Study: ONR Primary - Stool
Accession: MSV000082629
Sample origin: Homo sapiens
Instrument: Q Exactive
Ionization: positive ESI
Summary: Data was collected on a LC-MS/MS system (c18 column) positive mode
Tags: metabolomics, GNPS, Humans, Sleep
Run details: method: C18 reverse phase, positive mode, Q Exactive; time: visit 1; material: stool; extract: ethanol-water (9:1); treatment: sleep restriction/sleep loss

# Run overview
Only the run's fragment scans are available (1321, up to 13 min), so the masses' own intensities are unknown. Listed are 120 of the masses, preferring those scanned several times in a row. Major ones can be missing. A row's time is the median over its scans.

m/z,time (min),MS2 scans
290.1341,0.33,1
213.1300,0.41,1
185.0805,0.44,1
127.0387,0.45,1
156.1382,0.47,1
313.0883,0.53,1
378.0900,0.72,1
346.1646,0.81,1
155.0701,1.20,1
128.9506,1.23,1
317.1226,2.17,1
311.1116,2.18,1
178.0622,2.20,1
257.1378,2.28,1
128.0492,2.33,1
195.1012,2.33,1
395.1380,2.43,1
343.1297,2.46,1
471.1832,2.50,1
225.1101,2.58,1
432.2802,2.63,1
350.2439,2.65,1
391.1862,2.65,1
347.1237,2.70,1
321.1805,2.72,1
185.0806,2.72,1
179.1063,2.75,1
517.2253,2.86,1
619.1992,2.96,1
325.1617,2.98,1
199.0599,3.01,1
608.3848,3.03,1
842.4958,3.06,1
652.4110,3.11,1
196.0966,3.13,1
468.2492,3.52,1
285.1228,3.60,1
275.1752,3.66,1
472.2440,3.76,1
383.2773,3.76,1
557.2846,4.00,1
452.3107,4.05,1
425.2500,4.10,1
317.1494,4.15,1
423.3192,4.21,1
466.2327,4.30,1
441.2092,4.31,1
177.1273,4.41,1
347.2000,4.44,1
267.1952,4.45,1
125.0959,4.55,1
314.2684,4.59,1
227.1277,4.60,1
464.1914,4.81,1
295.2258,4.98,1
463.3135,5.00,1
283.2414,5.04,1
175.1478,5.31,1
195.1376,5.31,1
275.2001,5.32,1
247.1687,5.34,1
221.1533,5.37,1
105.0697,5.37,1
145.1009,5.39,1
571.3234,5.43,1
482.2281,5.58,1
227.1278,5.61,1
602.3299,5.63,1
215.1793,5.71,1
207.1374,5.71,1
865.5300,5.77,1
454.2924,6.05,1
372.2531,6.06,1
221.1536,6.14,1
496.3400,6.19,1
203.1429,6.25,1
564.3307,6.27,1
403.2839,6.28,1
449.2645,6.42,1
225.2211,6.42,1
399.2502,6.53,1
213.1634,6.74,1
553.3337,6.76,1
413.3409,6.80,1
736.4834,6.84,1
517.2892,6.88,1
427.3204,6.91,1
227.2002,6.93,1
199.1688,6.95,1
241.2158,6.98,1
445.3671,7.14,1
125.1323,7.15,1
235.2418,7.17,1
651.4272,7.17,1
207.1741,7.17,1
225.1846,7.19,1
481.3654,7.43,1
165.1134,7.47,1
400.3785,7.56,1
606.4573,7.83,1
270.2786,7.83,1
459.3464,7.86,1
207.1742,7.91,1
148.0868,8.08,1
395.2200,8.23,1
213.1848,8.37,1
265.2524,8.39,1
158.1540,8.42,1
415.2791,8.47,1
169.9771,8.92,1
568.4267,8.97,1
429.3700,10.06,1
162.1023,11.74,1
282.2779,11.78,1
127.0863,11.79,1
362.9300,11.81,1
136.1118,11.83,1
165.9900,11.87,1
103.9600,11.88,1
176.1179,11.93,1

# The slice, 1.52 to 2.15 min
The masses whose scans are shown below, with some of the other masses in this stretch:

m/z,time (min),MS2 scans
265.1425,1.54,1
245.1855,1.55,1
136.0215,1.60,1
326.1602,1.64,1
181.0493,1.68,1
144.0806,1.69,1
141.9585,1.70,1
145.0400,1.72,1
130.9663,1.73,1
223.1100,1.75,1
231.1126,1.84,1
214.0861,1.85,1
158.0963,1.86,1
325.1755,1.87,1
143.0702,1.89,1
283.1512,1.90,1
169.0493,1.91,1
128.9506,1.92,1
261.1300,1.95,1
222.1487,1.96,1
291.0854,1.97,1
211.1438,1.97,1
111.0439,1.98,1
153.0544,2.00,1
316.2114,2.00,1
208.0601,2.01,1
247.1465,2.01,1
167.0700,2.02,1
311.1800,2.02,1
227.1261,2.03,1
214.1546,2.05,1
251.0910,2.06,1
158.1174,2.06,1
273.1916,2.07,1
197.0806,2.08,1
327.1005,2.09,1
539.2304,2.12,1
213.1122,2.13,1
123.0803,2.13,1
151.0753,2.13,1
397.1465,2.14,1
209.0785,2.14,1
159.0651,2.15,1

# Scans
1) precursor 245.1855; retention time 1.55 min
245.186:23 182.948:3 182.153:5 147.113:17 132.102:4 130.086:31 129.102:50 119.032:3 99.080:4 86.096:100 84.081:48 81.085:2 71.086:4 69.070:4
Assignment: [M+H]+ of C12H24N2O3; a weak lead is Leucylleucine, CC(C)CC(N)C(=O)NC(CC(C)C)C(=O)O or something close to it. Confidence 0.68. Class: Carboxylic acids and derivatives.
Peaks:
- 69.070 C5H9+ (loss of C7H16N2O3)
- 84.081 C5H10N+ (loss of C7H15NO3)
- 86.096 C5H12N+ (loss of C7H13NO3)
- 129.102 C6H13N2O+ (loss of C6H12O2)
- 130.086 C6H12NO2+ (loss of C6H13NO)
- 147.113 C6H15N2O2+ (loss of C6H10O)
- 182.153 C11H20NO+ (loss of CH5NO2)
- 245.186 C12H25N2O3+ precursor
Possible structures for C12H24N2O3 [M+H]+ (probability):
- Leucylleucine, CC(C)CC(N)C(=O)NC(CC(C)C)C(=O)O (12%)
- Isoleucylisoleucine, CCC(C)C(N)C(=O)NC(C(=O)O)C(C)CC (6%)
- H-Leu-Ile-OH, CCC(C)C(NC(=O)C(N)CC(C)C)C(=O)O (6%)
- H-Ile-Leu-OH, CCC(C)C(N)C(=O)NC(CC(C)C)C(=O)O (3%)
- none of these (73%)

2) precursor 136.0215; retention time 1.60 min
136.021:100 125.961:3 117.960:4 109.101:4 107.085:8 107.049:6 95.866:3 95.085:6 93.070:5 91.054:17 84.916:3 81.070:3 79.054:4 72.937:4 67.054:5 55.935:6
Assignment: No confident match or formula.

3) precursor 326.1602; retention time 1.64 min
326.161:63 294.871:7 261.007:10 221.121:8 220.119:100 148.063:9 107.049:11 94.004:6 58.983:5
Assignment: Best ion formula, uncertain: C17H20N5O2+. Confidence 0.67.
Peaks:
- 94.004 C3N3O+
- 107.049 C7H7O+
- 220.119 C10H14N5O+ (loss of C7H6O)
- 326.161 C17H20N5O2+ precursor
Possible structures for C17H19N5O2 [M+H]+ (probability):
- 4-[[[9-(oxan-2-yl)purin-6-yl]amino]methyl]phenol, Oc1ccc(CNc2ncnc3c2ncn3C2CCCCO2)cc1 (43%)
- 2-[[[9-(oxan-2-yl)purin-6-yl]amino]methyl]phenol, Oc1ccccc1CNc1ncnc2c1ncn2C1CCCCO1 (3%)
- none of these (54%)

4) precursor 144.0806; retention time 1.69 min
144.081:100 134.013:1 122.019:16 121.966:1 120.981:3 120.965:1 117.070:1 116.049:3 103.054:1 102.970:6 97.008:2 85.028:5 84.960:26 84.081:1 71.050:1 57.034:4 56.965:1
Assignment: Best ion formula, uncertain: C10H10N+. The call may need more than this one scan.

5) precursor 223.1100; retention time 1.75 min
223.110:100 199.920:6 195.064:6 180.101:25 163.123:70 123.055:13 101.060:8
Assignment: Fragments with one fitting formula: 101.060 C5H9O2+.

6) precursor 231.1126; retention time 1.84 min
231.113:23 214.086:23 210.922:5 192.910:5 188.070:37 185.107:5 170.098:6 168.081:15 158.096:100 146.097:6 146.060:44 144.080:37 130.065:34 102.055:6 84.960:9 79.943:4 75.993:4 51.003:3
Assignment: Level 2: Tetrahydroharman-3-carboxylic acid | C13H14N2O2 | [M+H]+ | CC1NC(C(=O)O)Cc2c1[nH]c1ccccc21.
Peaks:
- 102.055 C4H8NO2+ (loss of C9H7N)
- 130.065 C9H8N+ indolylmethyl (quinolinium)
- 144.080 C10H10N+ (loss of C3H5NO2)
- 146.060 C9H8NO+ (loss of C4H7NO)
- 146.097 C10H12N+ (loss of C3H3NO2)
- 158.096 C11H12N+ (loss of C2H3NO2)
- 168.081 C12H10N+ (loss of CH5NO2)
- 185.107 C12H13N2+ (loss of CH2O2)
- 188.070 C11H10NO2+ (loss of C2H5N)
- 214.086 C13H12NO2+ (loss of NH3)
- 231.113 C13H15N2O2+ precursor

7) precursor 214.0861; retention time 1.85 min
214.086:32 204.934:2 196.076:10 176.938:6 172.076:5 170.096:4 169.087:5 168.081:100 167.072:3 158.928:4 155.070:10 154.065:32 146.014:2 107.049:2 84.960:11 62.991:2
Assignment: Elutes with scan 6, and the two masses fit one molecule, C13H14N2O2, as [M+H]+ there and [M+H-NH3]+ here. So this ion is probably C13H12NO2+.
Peaks:
- 154.065 C11H8N+ (loss of C2H4O2)
- 168.081 C12H10N+ (loss of CH2O2)
- 172.076 C11H10NO+ (loss of C2H2O)
- 196.076 C13H10NO+ (loss of H2O)
- 214.086 C13H12NO2+ precursor

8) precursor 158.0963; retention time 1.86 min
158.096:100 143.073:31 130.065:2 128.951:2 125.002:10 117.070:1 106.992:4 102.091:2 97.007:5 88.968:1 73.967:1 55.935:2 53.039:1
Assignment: The ion is C11H12N+. May be an in-source fragment. Confidence 0.95.
Peaks:
- 117.070 C9H9+ (loss of C2H3N)
- 130.065 C9H8N+ (loss of C2H4)
- 143.073 C10H9N+•
- 158.096 C11H12N+ precursor

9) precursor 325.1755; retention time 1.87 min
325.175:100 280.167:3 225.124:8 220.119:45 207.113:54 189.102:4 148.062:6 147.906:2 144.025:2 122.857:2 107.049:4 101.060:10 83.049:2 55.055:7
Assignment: Fragments with one fitting formula: 148.062 C6H6N5+, 107.049 C7H7O+, 101.060 C5H9O2+, 55.055 C4H7+.

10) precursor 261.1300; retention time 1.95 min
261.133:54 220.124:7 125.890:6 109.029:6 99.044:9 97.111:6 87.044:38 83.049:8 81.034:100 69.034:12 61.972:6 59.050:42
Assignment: Best ion formula, uncertain: C12H21O6+. Confidence 0.69.
Peaks:
- 59.050 C3H7O+
- 69.034 C4H5O+ (loss of C8H16O5)
- 81.034 C5H5O+ (loss of C7H16O5)
- 83.049 C5H7O+ (loss of C7H14O5)
- 87.044 C4H7O2+ (loss of C8H14O4)
- 99.044 C5H7O2+ (loss of C7H14O4)
- 109.029 C6H5O2+
- 261.133 C12H21O6+ precursor

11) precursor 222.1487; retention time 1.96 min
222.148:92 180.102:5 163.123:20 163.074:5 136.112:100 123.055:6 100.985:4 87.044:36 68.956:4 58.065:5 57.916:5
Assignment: The ion is C13H20NO2+. Confidence 0.99.
Peaks:
- 58.065 C3H8N+ (loss of C10H12O2)
- 87.044 C4H7O2+ (loss of C9H13N)
- 136.112 C9H14N+ (loss of C4H6O2)
- 180.102 C10H14NO2+ (loss of C3H6)
- 222.148 C13H20NO2+ precursor

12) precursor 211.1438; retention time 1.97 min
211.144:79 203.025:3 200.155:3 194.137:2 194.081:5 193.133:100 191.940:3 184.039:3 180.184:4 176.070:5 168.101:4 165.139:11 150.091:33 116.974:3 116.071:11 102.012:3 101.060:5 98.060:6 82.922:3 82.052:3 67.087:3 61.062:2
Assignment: The ion is C11H19N2O2+. Confidence 0.98.
Peaks:
- 98.060 C5H8NO+ (loss of C6H11NO)
- 101.060 C5H9O2+ (loss of C6H10N2)
- 116.071 C5H10NO2+ (loss of C6H9N)
- 150.091 C9H12NO+ (loss of C2H7NO)
- 165.139 C10H17N2+ (loss of CH2O2)
- 193.133 C11H17N2O+ (loss of H2O)
- 211.144 C11H19N2O2+ precursor

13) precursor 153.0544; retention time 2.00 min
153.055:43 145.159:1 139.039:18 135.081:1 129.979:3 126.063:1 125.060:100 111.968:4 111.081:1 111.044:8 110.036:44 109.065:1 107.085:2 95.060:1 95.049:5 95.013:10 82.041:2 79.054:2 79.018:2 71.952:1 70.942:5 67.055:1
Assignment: The ion is C8H9O3+. Confidence 1.00.
Peaks:
- 95.013 C5H3O2+ (loss of C3H6O)
- 95.049 C6H7O+ (loss of C2H2O2)
- 110.036 C6H6O2+•
- 111.044 C6H7O2+ (loss of C2H2O)
- 125.060 C7H9O2+ (loss of CO)
- 139.039 C7H7O3+ (loss of CH2)
- 153.055 C8H9O3+ precursor

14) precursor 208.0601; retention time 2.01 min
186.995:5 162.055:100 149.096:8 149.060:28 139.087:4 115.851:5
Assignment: The ion is C10H10NO4+. Confidence 0.93.
Peaks:
- 149.060 C9H9O2+ (loss of CHNO2)
- 162.055 C9H8NO2+ (loss of CH2O2)

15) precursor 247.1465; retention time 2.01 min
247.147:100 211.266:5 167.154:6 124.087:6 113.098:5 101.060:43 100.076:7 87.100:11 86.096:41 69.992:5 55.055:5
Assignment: Fragments with one fitting formula: 167.154 C10H19N2+, 101.060 C5H9O2+, 100.076 C5H10NO+, 86.096 C5H12N+, 55.055 C4H7+. Often a marker: 86.096 (leucine or isoleucine immonium); isomers are possible. Tentative formulas, best first: C11H23N2O2S+ 0.28.

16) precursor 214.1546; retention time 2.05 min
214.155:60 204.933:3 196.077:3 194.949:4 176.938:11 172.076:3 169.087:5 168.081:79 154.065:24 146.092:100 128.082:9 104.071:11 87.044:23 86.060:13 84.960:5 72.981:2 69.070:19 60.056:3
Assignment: C10H20N3O2+; most likely C10H19N3O2 as [M+H]+. No structure assigned. Confidence 0.73.
Peaks:
- 69.070 C5H9+ (loss of C5H11N3O2)
- 86.060 C4H8NO+ (loss of C6H12N2O)
- 87.044 C4H7O2+ (loss of C6H13N3)
- 104.071 C4H10NO2+ (loss of C6H10N2)
- 128.082 C5H10N3O+ (loss of C5H10O)
- 146.092 C5H12N3O2+ (loss of C5H8)
- 214.155 C10H20N3O2+ precursor
Possible structures for C10H19N3O2 [M+H]+ (probability):
- N-(3-carboxypropyl)-N-(3-methyl-2-butenyl) guanidine, CC(C)=CCN(CCCC(=O)O)C(=N)N (20%)
- CC(C)=CCNC(N)=NCCCC(=O)O (10%)
- CC(C)=CCOC(=O)CCCN=C(N)N (in silico) (6%)
- none of these (64%)

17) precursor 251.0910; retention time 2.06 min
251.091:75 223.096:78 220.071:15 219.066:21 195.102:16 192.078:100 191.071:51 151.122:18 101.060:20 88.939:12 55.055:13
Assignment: The ion is C13H15O5+. Confidence 1.00.
Peaks:
- 55.055 C4H7+ (loss of C9H8O5)
- 101.060 C5H9O2+ (loss of C8H6O3)
- 191.071 C11H11O3+ (loss of C2H4O2)
- 192.078 C11H12O3+•
- 195.102 C11H15O3+ (loss of C2O2)
- 219.066 C12H11O4+ (loss of CH4O)
- 223.096 C12H15O4+ (loss of CO)
- 251.091 C13H15O5+ precursor

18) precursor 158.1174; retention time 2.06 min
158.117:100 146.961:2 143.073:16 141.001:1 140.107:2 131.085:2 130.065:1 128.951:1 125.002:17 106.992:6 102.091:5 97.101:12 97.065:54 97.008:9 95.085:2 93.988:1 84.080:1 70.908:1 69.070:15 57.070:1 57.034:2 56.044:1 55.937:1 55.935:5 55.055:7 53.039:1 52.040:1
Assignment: The ion is C8H16NO2+. Confidence 1.00.
Peaks:
- 55.055 C4H7+ (loss of C4H9NO2)
- 69.070 C5H9+ (loss of C3H7NO2)
- 97.065 C6H9O+ (loss of C2H7NO)
- 97.101 C7H13+ (loss of CH3NO2)
- 102.091 C5H12NO+ (loss of C3H4O)
- 140.107 C8H14NO+ (loss of H2O)
- 158.117 C8H16NO2+ precursor

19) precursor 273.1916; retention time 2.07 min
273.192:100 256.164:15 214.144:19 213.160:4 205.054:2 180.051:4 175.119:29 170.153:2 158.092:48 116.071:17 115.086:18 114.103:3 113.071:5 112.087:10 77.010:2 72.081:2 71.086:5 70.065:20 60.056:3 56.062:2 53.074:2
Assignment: Level 2: Arg-C6:0 | C12H24N4O3 | [M+H]+ | CCCCCC(=O)NC(CCCNC(=N)N)C(=O)O.
Peaks:
- 70.065 C4H8N+
- 71.086 C5H11+ (*CCCCC)
- 72.081 C4H10N+
- 112.087 C5H10N3+ (loss of C7H15NO3)
- 113.071 C5H9N2O+ (loss of C7H16N2O2)
- 114.103 C5H12N3+ (loss of C7H13NO3)
- 115.086 C5H11N2O+ (loss of C7H14N2O2)
- 116.071 C5H10NO2+ (loss of C7H15N3O)
- 158.092 C6H12N3O2+ (*C(CCCNC(=N)N)C(=O)O)
- 170.153 C10H20NO+ (loss of C2H5N3O2)
- 175.119 C6H15N4O2+ (*NC(CCCNC(=N)N)C(=O)O)
- 213.160 C11H21N2O2+ (loss of CH4N2O)
- 214.144 C11H20NO3+ (*CCCC(NC(=O)CCCCC)C(=O)O)
- 256.164 C12H22N3O3+ (loss of NH3)
- 273.192 C12H25N4O3+ precursor

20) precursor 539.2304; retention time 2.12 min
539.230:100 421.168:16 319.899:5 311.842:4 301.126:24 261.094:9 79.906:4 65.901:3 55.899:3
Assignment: Tentative formulas, best first: C27H39O9S+ 0.37.

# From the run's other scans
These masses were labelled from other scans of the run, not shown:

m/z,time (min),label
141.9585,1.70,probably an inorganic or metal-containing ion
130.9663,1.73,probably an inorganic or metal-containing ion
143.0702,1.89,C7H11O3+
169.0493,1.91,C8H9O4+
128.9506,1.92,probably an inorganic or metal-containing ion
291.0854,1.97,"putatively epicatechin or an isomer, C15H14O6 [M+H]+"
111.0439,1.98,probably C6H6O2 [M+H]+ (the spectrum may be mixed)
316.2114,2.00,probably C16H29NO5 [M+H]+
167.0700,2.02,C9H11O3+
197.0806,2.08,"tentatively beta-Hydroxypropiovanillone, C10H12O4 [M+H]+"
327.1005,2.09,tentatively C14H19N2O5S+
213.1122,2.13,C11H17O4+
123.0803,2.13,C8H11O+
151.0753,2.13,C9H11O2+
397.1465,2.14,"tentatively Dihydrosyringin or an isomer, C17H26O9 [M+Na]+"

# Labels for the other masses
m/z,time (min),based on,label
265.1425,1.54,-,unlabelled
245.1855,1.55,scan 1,"tentatively Leucylleucine or an isomer, C12H24N2O3 [M+H]+"
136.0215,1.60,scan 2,unlabelled
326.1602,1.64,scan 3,tentatively C17H20N5O2+
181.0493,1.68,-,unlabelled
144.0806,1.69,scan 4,tentatively C10H10N+
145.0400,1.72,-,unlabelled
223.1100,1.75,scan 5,unlabelled
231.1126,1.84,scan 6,"putatively Tetrahydroharman-3-carboxylic acid, C13H14N2O2 [M+H]+"
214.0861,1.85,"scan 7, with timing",probably [M+H-NH3]+ of the molecule that gives 231.1126 (putatively Tetrahydroharman-3-carboxylic acid)
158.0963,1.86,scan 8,C11H12N+
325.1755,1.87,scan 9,unlabelled
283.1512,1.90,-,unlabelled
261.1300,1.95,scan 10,tentatively C12H21O6+
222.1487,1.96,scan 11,C13H20NO2+
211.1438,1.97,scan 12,C11H19N2O2+
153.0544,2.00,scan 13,C8H9O3+
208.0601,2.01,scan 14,C10H10NO4+
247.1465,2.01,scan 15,unlabelled
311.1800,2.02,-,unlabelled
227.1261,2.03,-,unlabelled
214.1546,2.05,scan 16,probably C10H19N3O2 [M+H]+
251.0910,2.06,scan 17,C13H15O5+
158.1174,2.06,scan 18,C8H16NO2+
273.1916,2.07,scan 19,"putatively Arg-C6:0, C12H24N4O3 [M+H]+"
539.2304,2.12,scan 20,unlabelled
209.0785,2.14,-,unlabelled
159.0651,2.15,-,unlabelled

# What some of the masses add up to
- At 1.84 min, 2 masses probably come from one molecule, putatively Tetrahydroharman-3-carboxylic acid (C13H14N2O2): 231.1126 [M+H]+ and 214.0861 [M+H-NH3]+.